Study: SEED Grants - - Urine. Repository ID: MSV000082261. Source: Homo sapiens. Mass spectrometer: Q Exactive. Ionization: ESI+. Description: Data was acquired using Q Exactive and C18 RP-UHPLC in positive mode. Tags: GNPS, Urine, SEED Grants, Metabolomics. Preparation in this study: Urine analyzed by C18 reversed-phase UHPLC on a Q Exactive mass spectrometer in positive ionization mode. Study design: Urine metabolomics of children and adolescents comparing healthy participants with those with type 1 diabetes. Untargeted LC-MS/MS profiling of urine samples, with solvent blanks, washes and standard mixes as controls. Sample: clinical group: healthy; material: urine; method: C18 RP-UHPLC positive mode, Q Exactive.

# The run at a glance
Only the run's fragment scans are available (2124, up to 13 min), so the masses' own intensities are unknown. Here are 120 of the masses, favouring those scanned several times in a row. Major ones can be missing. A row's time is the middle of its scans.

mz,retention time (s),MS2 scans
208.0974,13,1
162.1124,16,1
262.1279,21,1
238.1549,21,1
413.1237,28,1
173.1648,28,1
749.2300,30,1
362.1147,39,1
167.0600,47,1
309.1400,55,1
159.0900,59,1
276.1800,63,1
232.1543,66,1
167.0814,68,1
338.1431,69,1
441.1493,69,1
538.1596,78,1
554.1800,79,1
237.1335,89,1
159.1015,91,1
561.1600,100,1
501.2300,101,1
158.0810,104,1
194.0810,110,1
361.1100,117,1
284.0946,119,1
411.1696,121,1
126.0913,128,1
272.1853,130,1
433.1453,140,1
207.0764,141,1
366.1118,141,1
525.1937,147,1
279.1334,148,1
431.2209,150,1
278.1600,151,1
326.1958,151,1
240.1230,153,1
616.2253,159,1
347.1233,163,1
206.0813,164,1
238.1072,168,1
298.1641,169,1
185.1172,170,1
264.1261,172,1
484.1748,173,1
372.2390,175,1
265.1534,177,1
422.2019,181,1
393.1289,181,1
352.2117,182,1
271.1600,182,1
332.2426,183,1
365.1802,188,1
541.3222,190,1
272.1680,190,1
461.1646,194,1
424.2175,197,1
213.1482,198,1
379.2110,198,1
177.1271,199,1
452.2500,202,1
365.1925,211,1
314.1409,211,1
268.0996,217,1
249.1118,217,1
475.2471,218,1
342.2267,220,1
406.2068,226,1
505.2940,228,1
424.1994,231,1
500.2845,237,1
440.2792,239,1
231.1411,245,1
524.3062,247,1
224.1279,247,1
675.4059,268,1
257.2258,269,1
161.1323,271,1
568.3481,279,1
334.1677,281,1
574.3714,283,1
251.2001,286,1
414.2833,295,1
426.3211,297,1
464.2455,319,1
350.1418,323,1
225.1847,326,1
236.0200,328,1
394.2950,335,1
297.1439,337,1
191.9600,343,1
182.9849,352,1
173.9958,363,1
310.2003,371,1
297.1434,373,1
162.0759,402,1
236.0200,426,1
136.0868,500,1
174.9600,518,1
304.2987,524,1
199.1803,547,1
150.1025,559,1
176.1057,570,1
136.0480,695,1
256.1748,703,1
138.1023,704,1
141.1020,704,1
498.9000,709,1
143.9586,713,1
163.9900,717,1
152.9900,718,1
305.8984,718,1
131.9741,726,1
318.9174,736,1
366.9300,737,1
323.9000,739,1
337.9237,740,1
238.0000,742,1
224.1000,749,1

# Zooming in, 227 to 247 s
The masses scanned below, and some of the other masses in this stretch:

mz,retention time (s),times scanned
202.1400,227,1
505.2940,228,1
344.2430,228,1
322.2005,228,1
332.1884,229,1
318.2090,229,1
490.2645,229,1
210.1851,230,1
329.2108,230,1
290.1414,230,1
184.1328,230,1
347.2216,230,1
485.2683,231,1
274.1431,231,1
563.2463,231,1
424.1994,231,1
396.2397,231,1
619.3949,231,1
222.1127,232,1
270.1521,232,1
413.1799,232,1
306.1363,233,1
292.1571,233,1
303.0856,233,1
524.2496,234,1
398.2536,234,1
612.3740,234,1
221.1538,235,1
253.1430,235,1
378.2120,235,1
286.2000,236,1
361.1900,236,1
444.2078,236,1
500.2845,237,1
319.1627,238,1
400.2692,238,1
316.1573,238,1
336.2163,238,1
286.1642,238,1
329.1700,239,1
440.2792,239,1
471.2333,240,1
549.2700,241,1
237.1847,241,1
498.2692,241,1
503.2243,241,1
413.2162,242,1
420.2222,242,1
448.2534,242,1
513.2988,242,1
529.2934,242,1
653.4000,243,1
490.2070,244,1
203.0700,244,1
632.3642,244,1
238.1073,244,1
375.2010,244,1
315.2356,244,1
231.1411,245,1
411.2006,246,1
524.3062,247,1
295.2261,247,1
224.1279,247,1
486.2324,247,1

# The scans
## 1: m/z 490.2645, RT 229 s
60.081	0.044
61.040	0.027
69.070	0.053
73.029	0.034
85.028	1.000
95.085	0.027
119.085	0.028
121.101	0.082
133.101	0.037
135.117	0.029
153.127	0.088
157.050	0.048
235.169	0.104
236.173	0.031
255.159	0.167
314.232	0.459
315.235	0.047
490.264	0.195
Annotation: The ion is C23H40NO10+. Class: Fatty Acyls.
Annotated peaks: m/z 60.081 C3H10N+ | m/z 69.070 C5H9+ | m/z 85.028 C4H5O2+ | m/z 121.101 C9H13+ | m/z 153.127 C10H17O+ | m/z 157.050 C7H9O4+ | m/z 235.169 C15H23O2+ | m/z 255.159 C14H23O4+ | m/z 314.232 C17H32NO4+ | m/z 490.264 C23H40NO10+ precursor

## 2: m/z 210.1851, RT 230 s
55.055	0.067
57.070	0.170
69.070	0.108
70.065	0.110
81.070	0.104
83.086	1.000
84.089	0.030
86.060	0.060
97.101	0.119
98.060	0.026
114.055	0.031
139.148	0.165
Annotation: The ion is C13H24NO+.
Annotated peaks: m/z 55.055 C4H7+ | m/z 57.070 C4H9+ | m/z 69.070 C5H9+ | m/z 70.065 C4H8N+ | m/z 81.070 C6H9+ | m/z 83.086 C6H11+ | m/z 86.060 C4H8NO+ | m/z 97.101 C7H13+ | m/z 139.148 C10H19+ (loss of C3H5NO)

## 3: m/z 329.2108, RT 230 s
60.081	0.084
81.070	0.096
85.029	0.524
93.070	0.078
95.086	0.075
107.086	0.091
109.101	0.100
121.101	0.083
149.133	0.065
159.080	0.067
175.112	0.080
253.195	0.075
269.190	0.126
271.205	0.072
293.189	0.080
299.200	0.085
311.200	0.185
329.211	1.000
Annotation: The ion is C21H29O3+.
Annotated peaks: m/z 81.070 C6H9+ | m/z 85.029 C4H5O2+ | m/z 93.070 C7H9+ | m/z 95.086 C7H11+ | m/z 107.086 C8H11+ | m/z 109.101 C8H13+ | m/z 121.101 C9H13+ | m/z 149.133 C11H17+ | m/z 159.080 C11H11O+ | m/z 175.112 C12H15O+ | m/z 253.195 C19H25+ (loss of C2H4O3) | m/z 269.190 C19H25O+ (loss of C2H4O2) | m/z 271.205 C19H27O+ (loss of C2H2O2) | m/z 293.189 C21H25O+ (loss of 2 H2O) | m/z 299.200 C20H27O2+ (loss of CH2O) | m/z 311.200 C21H27O2+ (loss of H2O) | m/z 329.211 C21H29O3+ precursor

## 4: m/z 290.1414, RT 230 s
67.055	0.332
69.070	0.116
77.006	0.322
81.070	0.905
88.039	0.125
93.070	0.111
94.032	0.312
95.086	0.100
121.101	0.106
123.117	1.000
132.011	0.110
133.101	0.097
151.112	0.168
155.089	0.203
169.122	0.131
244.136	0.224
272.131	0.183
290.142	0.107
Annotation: Ion C13H24NO4S+, likely [M+H]+ of C13H23NO4S; structure open.
Annotated peaks: m/z 67.055 C5H7+ | m/z 69.070 C5H9+ | m/z 77.006 C2H5OS+ | m/z 81.070 C6H9+ | m/z 88.039 C3H6NO2+ | m/z 93.070 C7H9+ | m/z 94.032 C2H8NOS+ | m/z 95.086 C7H11+ | m/z 121.101 C9H13+ | m/z 123.117 C9H15+ | m/z 132.011 C4H6NO2S+ | m/z 133.101 C10H13+ | m/z 151.112 C10H15O+ | m/z 155.089 C9H15S+ | m/z 169.122 C10H17O2+ | m/z 244.136 C12H22NO2S+ (loss of CH2O2) | m/z 272.131 C13H22NO3S+ (loss of H2O) | m/z 290.142 C13H24NO4S+ precursor

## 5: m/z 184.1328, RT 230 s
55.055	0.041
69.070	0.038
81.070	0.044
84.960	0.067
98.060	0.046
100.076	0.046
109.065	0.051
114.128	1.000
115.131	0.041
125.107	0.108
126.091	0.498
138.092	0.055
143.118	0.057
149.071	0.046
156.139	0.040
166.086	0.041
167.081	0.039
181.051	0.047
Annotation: The ion is C10H18NO2+.
Chance of each structure for C10H19NO3 [M+H-H2O]+: N-Acetylaminooctanoic acid, CCCCCCC(NC(C)=O)C(=O)O: 29% | none of these: 71%
Annotated peaks: m/z 55.055 C4H7+ | m/z 81.070 C6H9+ | m/z 98.060 C5H8NO+ (loss of C5H10O) | m/z 100.076 C5H10NO+ (loss of C5H8O) | m/z 109.065 C7H9O+ (loss of C3H9NO) | m/z 114.128 C7H16N+ (loss of C3H2O2) | m/z 126.091 C7H12NO+ (loss of C3H6O) | m/z 138.092 C8H12NO+ (loss of C2H6O)

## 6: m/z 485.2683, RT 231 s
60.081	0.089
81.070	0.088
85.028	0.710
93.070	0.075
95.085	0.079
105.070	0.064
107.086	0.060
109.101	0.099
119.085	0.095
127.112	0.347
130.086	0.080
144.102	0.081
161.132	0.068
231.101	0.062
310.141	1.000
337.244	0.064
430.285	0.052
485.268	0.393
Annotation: By mass alone: 161.132 C12H17+, 144.102 C7H14NO2+, 130.086 C6H12NO2+, 127.112 C8H15O+, 119.085 C9H11+, 109.101 C8H13+, 107.086 C8H11+, 105.070 C8H9+, 95.085 C7H11+, 93.070 C7H9+, 85.028 C4H5O2+, 81.070 C6H9+, 60.081 C3H10N+. Possible markers: 85.028 (the acylcarnitine marker).

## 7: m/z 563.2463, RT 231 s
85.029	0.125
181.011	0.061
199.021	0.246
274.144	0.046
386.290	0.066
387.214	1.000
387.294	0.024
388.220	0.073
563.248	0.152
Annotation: Ion C27H40NaO11+, likely [M+Na]+ of C27H40O11; structure open.
Chance of each structure for C27H40O11 [M+Na]+: Tetrahydroaldosterone-3-glucuronide, CC12CCC(OC3OC(C(=O)O)C(O)C(O)C3O)CC1CCC1C2C2CC3(C(O)O2)C(C(=O)CO)CCC13: 16% | CC12CCC(O)CC1CCC1C2C(=O)CC2(C)C1CCC2(O)C(=O)COC1OC(C(=O)O)C(O)C(O)C1O: 12% | none of these: 72%
Annotated peaks: m/z 85.029 C4H5O2+ | m/z 181.011 C6H6NaO5+ | m/z 199.021 C6H8NaO6+ | m/z 387.214 C21H32NaO5+ | m/z 563.248 C27H40NaO11+ precursor

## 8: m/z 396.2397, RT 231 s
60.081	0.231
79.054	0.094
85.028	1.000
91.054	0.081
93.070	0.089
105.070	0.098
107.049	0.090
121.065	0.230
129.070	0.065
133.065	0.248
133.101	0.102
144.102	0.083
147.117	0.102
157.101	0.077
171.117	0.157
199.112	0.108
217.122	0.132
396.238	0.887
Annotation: acylcarnitine; CAR 14:4;O2; C21H33NO6; [M+H]+.
Annotated peaks: m/z 60.081 C3H10N+ | m/z 79.054 C6H7+ | m/z 85.028 C4H5O2+ | m/z 91.054 C7H7+ | m/z 93.070 C7H9+ | m/z 105.070 C8H9+ | m/z 107.049 C7H7O+ | m/z 121.065 C8H9O+ | m/z 129.070 C10H9+ | m/z 133.065 C9H9O+ | m/z 133.101 C10H13+ | m/z 144.102 C7H14NO2+ | m/z 147.117 C11H15+ | m/z 157.101 C12H13+ | m/z 171.117 C13H15+ | m/z 199.112 C14H15O+ | m/z 217.122 C14H17O2+ | m/z 396.238 C21H34NO6+ precursor

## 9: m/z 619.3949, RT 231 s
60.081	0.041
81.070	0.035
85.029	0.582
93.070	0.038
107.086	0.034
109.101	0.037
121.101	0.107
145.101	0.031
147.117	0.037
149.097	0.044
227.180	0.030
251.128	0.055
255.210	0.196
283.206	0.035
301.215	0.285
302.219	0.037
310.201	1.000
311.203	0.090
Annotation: The ion is C34H55N2O8+.
Annotated peaks: m/z 60.081 C3H10N+ | m/z 85.029 C4H5O2+ | m/z 121.101 C9H13+ | m/z 149.097 C10H13O+ | m/z 251.128 C14H19O4+ | m/z 255.210 C19H27+ | m/z 301.215 C20H29O2+ | m/z 310.201 C17H28NO4+

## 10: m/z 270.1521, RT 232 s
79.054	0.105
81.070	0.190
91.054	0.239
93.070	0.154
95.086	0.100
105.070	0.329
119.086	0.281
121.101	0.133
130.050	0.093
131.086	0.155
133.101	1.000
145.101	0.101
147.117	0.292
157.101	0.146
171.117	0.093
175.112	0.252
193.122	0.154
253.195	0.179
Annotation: The ion is C14H24NO2S+. Another ion of the same compound would help confirm this.
Annotated peaks: m/z 79.054 C6H7+ | m/z 81.070 C6H9+ | m/z 91.054 C7H7+ | m/z 93.070 C7H9+ | m/z 95.086 C7H11+ | m/z 105.070 C8H9+ | m/z 119.086 C9H11+ | m/z 121.101 C9H13+ | m/z 131.086 C10H11+ | m/z 133.101 C10H13+ | m/z 145.101 C11H13+ | m/z 147.117 C11H15+ | m/z 157.101 C12H13+ | m/z 171.117 C13H15+ | m/z 175.112 C12H15O+ | m/z 193.122 C12H17O2+ (loss of C2H7NS)

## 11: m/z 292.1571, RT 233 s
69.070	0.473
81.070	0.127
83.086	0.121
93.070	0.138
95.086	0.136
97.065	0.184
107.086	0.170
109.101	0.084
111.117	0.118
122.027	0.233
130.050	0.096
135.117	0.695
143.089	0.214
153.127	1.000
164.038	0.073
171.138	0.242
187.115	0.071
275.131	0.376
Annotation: Ion C13H26NO4S+, likely [M+H]+ of C13H25NO4S; structure open.
Chance of each structure for C13H25NO4S [M+H]+: CCCCCCCC(CC(=O)O)SCC(N)C(=O)O (in silico): 17% | none of these: 83%
Annotated peaks: m/z 69.070 C5H9+ | m/z 81.070 C6H9+ | m/z 83.086 C6H11+ | m/z 93.070 C7H9+ | m/z 95.086 C7H11+ | m/z 97.065 C6H9O+ | m/z 107.086 C8H11+ | m/z 109.101 C8H13+ | m/z 111.117 C8H15+ | m/z 122.027 C3H8NO2S+ | m/z 130.050 C5H8NO3+ | m/z 135.117 C10H15+ | m/z 143.089 C8H15S+ | m/z 153.127 C10H17O+ | m/z 164.038 C5H10NO3S+ | m/z 171.138 C10H19O2+ | m/z 187.115 C10H19OS+ | m/z 275.131 C13H23O4S+ (loss of NH3)

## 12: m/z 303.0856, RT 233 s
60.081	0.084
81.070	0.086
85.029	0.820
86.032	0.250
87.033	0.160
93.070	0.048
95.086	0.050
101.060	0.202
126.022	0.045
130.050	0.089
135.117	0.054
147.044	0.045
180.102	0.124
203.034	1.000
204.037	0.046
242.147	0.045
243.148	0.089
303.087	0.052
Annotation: Ion C16H15O6+, likely [M+H]+ of C16H14O6; structure open.
Annotated peaks: m/z 81.070 C6H9+ | m/z 85.029 C4H5O2+ | m/z 93.070 C7H9+ | m/z 101.060 C5H9O2+ | m/z 147.044 C9H7O2+ | m/z 203.034 C11H7O4+ | m/z 303.087 C16H15O6+ precursor

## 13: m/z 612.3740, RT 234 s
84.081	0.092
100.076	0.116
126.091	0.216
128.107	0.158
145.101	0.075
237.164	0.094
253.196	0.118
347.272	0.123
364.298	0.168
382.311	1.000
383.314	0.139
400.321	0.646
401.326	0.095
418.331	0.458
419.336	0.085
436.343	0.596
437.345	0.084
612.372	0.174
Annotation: Ion C32H54NO10+, likely [M+H]+ of C32H53NO10; structure open.
Annotated peaks: m/z 84.081 C5H10N+ | m/z 100.076 C5H10NO+ | m/z 126.091 C7H12NO+ | m/z 128.107 C7H14NO+ | m/z 145.101 C11H13+ | m/z 237.164 C18H21+ | m/z 253.196 C19H25+ | m/z 364.298 C23H40O3+• | m/z 382.311 C26H40NO+ | m/z 400.321 C26H42NO2+ | m/z 418.331 C26H44NO3+ | m/z 436.343 C26H46NO4+ | m/z 612.372 C32H54NO10+ precursor

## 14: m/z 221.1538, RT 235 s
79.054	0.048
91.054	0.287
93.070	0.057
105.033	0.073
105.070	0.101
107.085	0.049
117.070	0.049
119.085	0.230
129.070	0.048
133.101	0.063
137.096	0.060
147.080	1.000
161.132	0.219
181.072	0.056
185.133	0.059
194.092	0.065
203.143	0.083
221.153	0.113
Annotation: The ion is C14H21O2+.
Annotated peaks: m/z 79.054 C6H7+ | m/z 91.054 C7H7+ | m/z 93.070 C7H9+ | m/z 105.033 C7H5O+ | m/z 105.070 C8H9+ | m/z 107.085 C8H11+ | m/z 117.070 C9H9+ | m/z 119.085 C9H11+ | m/z 133.101 C10H13+ (loss of C4H8O2) | m/z 137.096 C9H13O+ (loss of C5H8O) | m/z 147.080 C10H11O+ (loss of C4H10O) | m/z 161.132 C12H17+ (loss of C2H4O2) | m/z 185.133 C14H17+ (loss of 2 H2O) | m/z 203.143 C14H19O+ (loss of H2O) | m/z 221.153 C14H21O2+ precursor

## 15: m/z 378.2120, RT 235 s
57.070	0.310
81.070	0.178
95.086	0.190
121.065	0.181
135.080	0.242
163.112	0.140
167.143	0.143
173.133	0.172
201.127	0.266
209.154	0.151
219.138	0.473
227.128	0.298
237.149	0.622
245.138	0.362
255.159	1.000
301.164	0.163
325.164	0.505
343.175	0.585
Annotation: Ion C17H32NO8+, likely [M+NH4]+ of C17H28O8; structure open.
Annotated peaks: m/z 57.070 C4H9+ | m/z 81.070 C6H9+ | m/z 95.086 C7H11+ | m/z 121.065 C8H9O+ | m/z 135.080 C9H11O+ | m/z 163.112 C11H15O+ | m/z 167.143 C11H19O+ | m/z 173.133 C13H17+ | m/z 201.127 C14H17O+ | m/z 209.154 C13H21O2+ | m/z 219.138 C14H19O2+ | m/z 227.128 C12H19O4+ | m/z 237.149 C14H21O3+ | m/z 245.138 C12H21O5+ | m/z 255.159 C14H23O4+ | m/z 301.164 C15H25O6+ (loss of C2H7NO2) | m/z 325.164 C17H25O6+ (loss of 2 H2O + NH3) | m/z 343.175 C17H27O7+ (loss of H2O + NH3)

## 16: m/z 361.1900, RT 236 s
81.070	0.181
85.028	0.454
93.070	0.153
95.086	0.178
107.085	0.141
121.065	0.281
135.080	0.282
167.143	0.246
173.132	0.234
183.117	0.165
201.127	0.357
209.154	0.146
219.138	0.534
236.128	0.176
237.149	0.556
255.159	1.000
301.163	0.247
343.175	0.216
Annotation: By mass alone: 173.132 C13H17+, 107.085 C8H11+, 95.086 C7H11+, 93.070 C7H9+, 85.028 C4H5O2+, 81.070 C6H9+.

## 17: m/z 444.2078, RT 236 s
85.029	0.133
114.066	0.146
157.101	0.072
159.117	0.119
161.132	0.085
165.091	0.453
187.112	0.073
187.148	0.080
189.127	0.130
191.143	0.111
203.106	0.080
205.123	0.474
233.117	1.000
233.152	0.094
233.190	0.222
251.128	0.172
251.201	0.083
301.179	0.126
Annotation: By mass alone: 161.132 C12H17+, 159.117 C12H15+, 157.101 C12H13+, 85.029 C4H5O2+.

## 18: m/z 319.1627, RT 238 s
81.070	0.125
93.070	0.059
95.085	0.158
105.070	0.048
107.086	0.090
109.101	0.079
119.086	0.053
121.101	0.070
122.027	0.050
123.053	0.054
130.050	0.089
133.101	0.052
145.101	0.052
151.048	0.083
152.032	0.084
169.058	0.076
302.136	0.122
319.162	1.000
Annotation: Ion formula probably C15H24N2NaO4+. Another ion of the same compound would help confirm this.
Annotated peaks: m/z 81.070 C6H9+ | m/z 93.070 C7H9+ | m/z 95.085 C7H11+ | m/z 105.070 C8H9+ | m/z 107.086 C8H11+ | m/z 109.101 C8H13+ | m/z 119.086 C9H11+ | m/z 121.101 C9H13+ | m/z 123.053 C4H8N2NaO+ | m/z 130.050 C5H8NO3+ | m/z 133.101 C10H13+ | m/z 145.101 C11H13+ | m/z 151.048 C5H8N2NaO2+ | m/z 152.032 C5H7NNaO3+ | m/z 169.058 C5H10N2NaO3+ | m/z 302.136 C15H21NNaO4+ (loss of NH3) | m/z 319.162 C15H24N2NaO4+ precursor

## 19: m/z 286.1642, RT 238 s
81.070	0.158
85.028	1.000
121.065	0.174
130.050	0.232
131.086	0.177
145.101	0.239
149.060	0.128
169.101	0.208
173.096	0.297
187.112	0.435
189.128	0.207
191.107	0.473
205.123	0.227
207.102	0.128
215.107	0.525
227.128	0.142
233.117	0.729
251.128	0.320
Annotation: [M+H]+ of CAR 7:2;O, C14H23NO5 (rule-based lipid annotation).
Annotated peaks: m/z 81.070 C6H9+ | m/z 85.028 C4H5O2+ | m/z 121.065 C8H9O+ | m/z 130.050 C5H8NO3+ | m/z 131.086 C10H11+ | m/z 145.101 C11H13+ | m/z 149.060 C9H9O2+ | m/z 169.101 C13H13+ | m/z 173.096 C12H13O+ | m/z 187.112 C13H15O+ | m/z 189.128 C13H17O+ | m/z 191.107 C12H15O2+ | m/z 205.123 C13H17O2+ | m/z 207.102 C12H15O3+ | m/z 215.107 C14H15O2+ | m/z 227.128 C12H19O4+ (loss of C2H5NO) | m/z 233.117 C14H17O3+ (loss of 2 H2O + NH3) | m/z 251.128 C14H19O4+ (loss of H2O + NH3)

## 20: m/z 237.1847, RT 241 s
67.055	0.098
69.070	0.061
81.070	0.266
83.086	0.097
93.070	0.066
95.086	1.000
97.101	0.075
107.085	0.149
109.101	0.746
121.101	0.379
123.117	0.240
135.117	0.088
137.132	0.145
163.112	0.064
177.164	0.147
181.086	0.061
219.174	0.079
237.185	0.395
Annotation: The ion is C15H25O2+.
Annotated peaks: m/z 67.055 C5H7+ | m/z 69.070 C5H9+ | m/z 81.070 C6H9+ | m/z 83.086 C6H11+ | m/z 93.070 C7H9+ | m/z 95.086 C7H11+ | m/z 97.101 C7H13+ | m/z 107.085 C8H11+ | m/z 109.101 C8H13+ | m/z 121.101 C9H13+ | m/z 123.117 C9H15+ | m/z 135.117 C10H15+ | m/z 137.132 C10H17+ | m/z 163.112 C11H15O+ (loss of C4H10O) | m/z 177.164 C13H21+ (loss of C2H4O2) | m/z 219.174 C15H23O+ (loss of H2O) | m/z 237.185 C15H25O2+ precursor

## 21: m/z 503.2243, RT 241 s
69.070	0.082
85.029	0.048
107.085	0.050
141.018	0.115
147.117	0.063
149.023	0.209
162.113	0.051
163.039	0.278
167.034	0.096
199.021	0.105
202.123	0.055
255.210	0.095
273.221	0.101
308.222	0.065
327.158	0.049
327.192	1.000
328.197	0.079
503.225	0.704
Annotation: Ion C25H36NaO9+, likely [M+Na]+ of C25H36O9; structure open.
Annotated peaks: m/z 69.070 C5H9+ | m/z 85.029 C4H5O2+ | m/z 107.085 C8H11+ | m/z 141.018 C6H5O4+ | m/z 147.117 C11H15+ | m/z 149.023 C8H5O3+ | m/z 163.039 C9H7O3+ | m/z 167.034 C8H7O4+ | m/z 199.021 C6H8NaO6+ | m/z 255.210 C19H27+ | m/z 273.221 C19H29O+ | m/z 327.192 C19H28NaO3+ | m/z 503.225 C25H36NaO9+ precursor

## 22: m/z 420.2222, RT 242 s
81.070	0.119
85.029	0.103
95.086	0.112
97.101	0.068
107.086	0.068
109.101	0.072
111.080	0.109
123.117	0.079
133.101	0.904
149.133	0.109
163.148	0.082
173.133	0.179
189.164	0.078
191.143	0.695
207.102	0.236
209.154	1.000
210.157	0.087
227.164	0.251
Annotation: Ion C19H34NO9+, likely [M+NH4]+ of C19H30O9; structure open.
Annotated peaks: m/z 81.070 C6H9+ | m/z 85.029 C4H5O2+ | m/z 95.086 C7H11+ | m/z 97.101 C7H13+ | m/z 107.086 C8H11+ | m/z 109.101 C8H13+ | m/z 111.080 C7H11O+ | m/z 123.117 C9H15+ | m/z 133.101 C10H13+ | m/z 149.133 C11H17+ | m/z 163.148 C12H19+ | m/z 173.133 C13H17+ | m/z 189.164 C14H21+ | m/z 191.143 C13H19O+ | m/z 207.102 C12H15O3+ | m/z 209.154 C13H21O2+ | m/z 227.164 C13H23O3+

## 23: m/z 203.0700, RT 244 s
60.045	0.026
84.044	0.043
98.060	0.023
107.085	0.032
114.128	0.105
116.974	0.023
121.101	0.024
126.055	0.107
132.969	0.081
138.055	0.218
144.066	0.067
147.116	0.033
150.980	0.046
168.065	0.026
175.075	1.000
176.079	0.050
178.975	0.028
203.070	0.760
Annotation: Ion formula probably C12H11O3+.
Annotated peaks: m/z 175.075 C11H11O2+ (loss of CO) | m/z 203.070 C12H11O3+ precursor

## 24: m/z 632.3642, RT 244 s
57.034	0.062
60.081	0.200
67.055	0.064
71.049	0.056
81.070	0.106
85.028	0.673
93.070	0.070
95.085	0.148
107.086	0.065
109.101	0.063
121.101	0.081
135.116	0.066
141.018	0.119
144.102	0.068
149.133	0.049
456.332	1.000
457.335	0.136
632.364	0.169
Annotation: Neutral losses: C6H8O6 to 456.332. Candidate ion formulas, none certain: C31H54NO12+, score 0.59. Assuming C31H54NO12+: fragments: 456.332 C25H46NO6+, 149.133 C11H17+, 141.018 C6H5O4+, 135.116 C10H15+, 121.101 C9H13+, 109.101 C8H13+, 107.086 C8H11+, 95.085 C7H11+, 93.070 C7H9+, 85.028 C4H5O2+, 81.070 C6H9+, 71.049 C4H7O+, 67.055 C5H7+, 57.034 C3H5O+.

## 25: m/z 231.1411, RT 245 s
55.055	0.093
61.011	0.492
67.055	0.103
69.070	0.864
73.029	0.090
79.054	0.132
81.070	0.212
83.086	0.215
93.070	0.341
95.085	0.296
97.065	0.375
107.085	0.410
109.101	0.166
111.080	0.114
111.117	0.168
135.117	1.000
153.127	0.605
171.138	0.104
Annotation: The ion is C12H23O2S+.
Annotated peaks: m/z 55.055 C4H7+ | m/z 61.011 C2H5S+ | m/z 67.055 C5H7+ | m/z 69.070 C5H9+ | m/z 73.029 C3H5O2+ | m/z 79.054 C6H7+ | m/z 81.070 C6H9+ | m/z 83.086 C6H11+ | m/z 93.070 C7H9+ | m/z 95.085 C7H11+ | m/z 97.065 C6H9O+ | m/z 107.085 C8H11+ | m/z 109.101 C8H13+ | m/z 111.080 C7H11O+ | m/z 111.117 C8H15+ | m/z 135.117 C10H15+ | m/z 153.127 C10H17O+ (loss of C2H6OS) | m/z 171.138 C10H19O2+ (loss of C2H4S)

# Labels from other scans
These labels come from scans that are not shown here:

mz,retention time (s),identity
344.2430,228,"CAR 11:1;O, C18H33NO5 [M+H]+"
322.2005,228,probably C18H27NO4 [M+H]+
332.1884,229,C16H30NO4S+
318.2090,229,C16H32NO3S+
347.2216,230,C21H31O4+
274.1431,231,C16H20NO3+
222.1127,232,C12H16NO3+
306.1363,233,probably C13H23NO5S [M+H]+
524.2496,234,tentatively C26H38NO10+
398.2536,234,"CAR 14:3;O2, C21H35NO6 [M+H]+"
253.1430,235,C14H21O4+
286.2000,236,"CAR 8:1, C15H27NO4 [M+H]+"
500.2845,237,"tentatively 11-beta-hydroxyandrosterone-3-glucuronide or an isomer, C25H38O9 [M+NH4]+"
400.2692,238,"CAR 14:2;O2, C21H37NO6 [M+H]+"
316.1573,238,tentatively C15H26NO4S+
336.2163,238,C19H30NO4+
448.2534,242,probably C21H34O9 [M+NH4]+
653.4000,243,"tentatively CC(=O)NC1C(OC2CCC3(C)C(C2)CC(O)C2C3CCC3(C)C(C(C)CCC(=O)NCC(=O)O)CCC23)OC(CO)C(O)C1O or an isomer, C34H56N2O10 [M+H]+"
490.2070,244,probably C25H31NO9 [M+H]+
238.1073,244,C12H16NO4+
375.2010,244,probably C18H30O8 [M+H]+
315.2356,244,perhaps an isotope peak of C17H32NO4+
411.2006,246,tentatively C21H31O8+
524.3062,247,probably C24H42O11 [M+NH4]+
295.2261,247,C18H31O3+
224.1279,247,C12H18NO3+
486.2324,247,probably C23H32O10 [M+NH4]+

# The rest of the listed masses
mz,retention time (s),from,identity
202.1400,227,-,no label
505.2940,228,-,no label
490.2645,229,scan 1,C23H40NO10+
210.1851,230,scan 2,C13H24NO+
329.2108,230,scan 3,C21H29O3+
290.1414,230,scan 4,probably C13H23NO4S [M+H]+
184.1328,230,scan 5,C10H18NO2+
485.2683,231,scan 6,no label
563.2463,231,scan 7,probably C27H40O11 [M+Na]+
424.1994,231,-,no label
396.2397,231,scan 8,"CAR 14:4;O2, C21H33NO6 [M+H]+"
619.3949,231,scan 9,C34H55N2O8+
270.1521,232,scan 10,probably C14H24NO2S+
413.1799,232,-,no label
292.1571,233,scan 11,probably C13H25NO4S [M+H]+
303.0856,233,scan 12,probably C16H14O6 [M+H]+
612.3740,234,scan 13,probably C32H53NO10 [M+H]+
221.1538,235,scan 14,C14H21O2+
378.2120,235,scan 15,probably C17H28O8 [M+NH4]+
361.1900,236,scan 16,no label
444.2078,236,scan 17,no label
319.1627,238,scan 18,tentatively C15H24N2NaO4+
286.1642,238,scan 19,"CAR 7:2;O, C14H23NO5 [M+H]+"
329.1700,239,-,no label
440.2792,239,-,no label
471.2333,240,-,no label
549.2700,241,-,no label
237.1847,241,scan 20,C15H25O2+
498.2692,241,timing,probably [M+NH4]+ of the molecule that gives 503.2243 (C25H36O9)
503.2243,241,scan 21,probably C25H36O9 [M+Na]+
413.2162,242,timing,probably [M+H-H2O]+ of the molecule that gives 448.2534 (C21H34O9)
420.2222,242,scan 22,probably C19H30O9 [M+NH4]+
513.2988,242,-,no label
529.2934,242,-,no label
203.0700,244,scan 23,tentatively C12H11O3+
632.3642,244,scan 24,no label
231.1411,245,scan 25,C12H23O2S+

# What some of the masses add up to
- At 241 s, 2 masses probably come from one molecule, C25H36O9: 503.2243 [M+Na]+ and 498.2692 [M+NH4]+.
- At 242 s, 2 masses probably come from one molecule, C21H34O9: 448.2534 [M+NH4]+ and 413.2162 [M+H-H2O]+.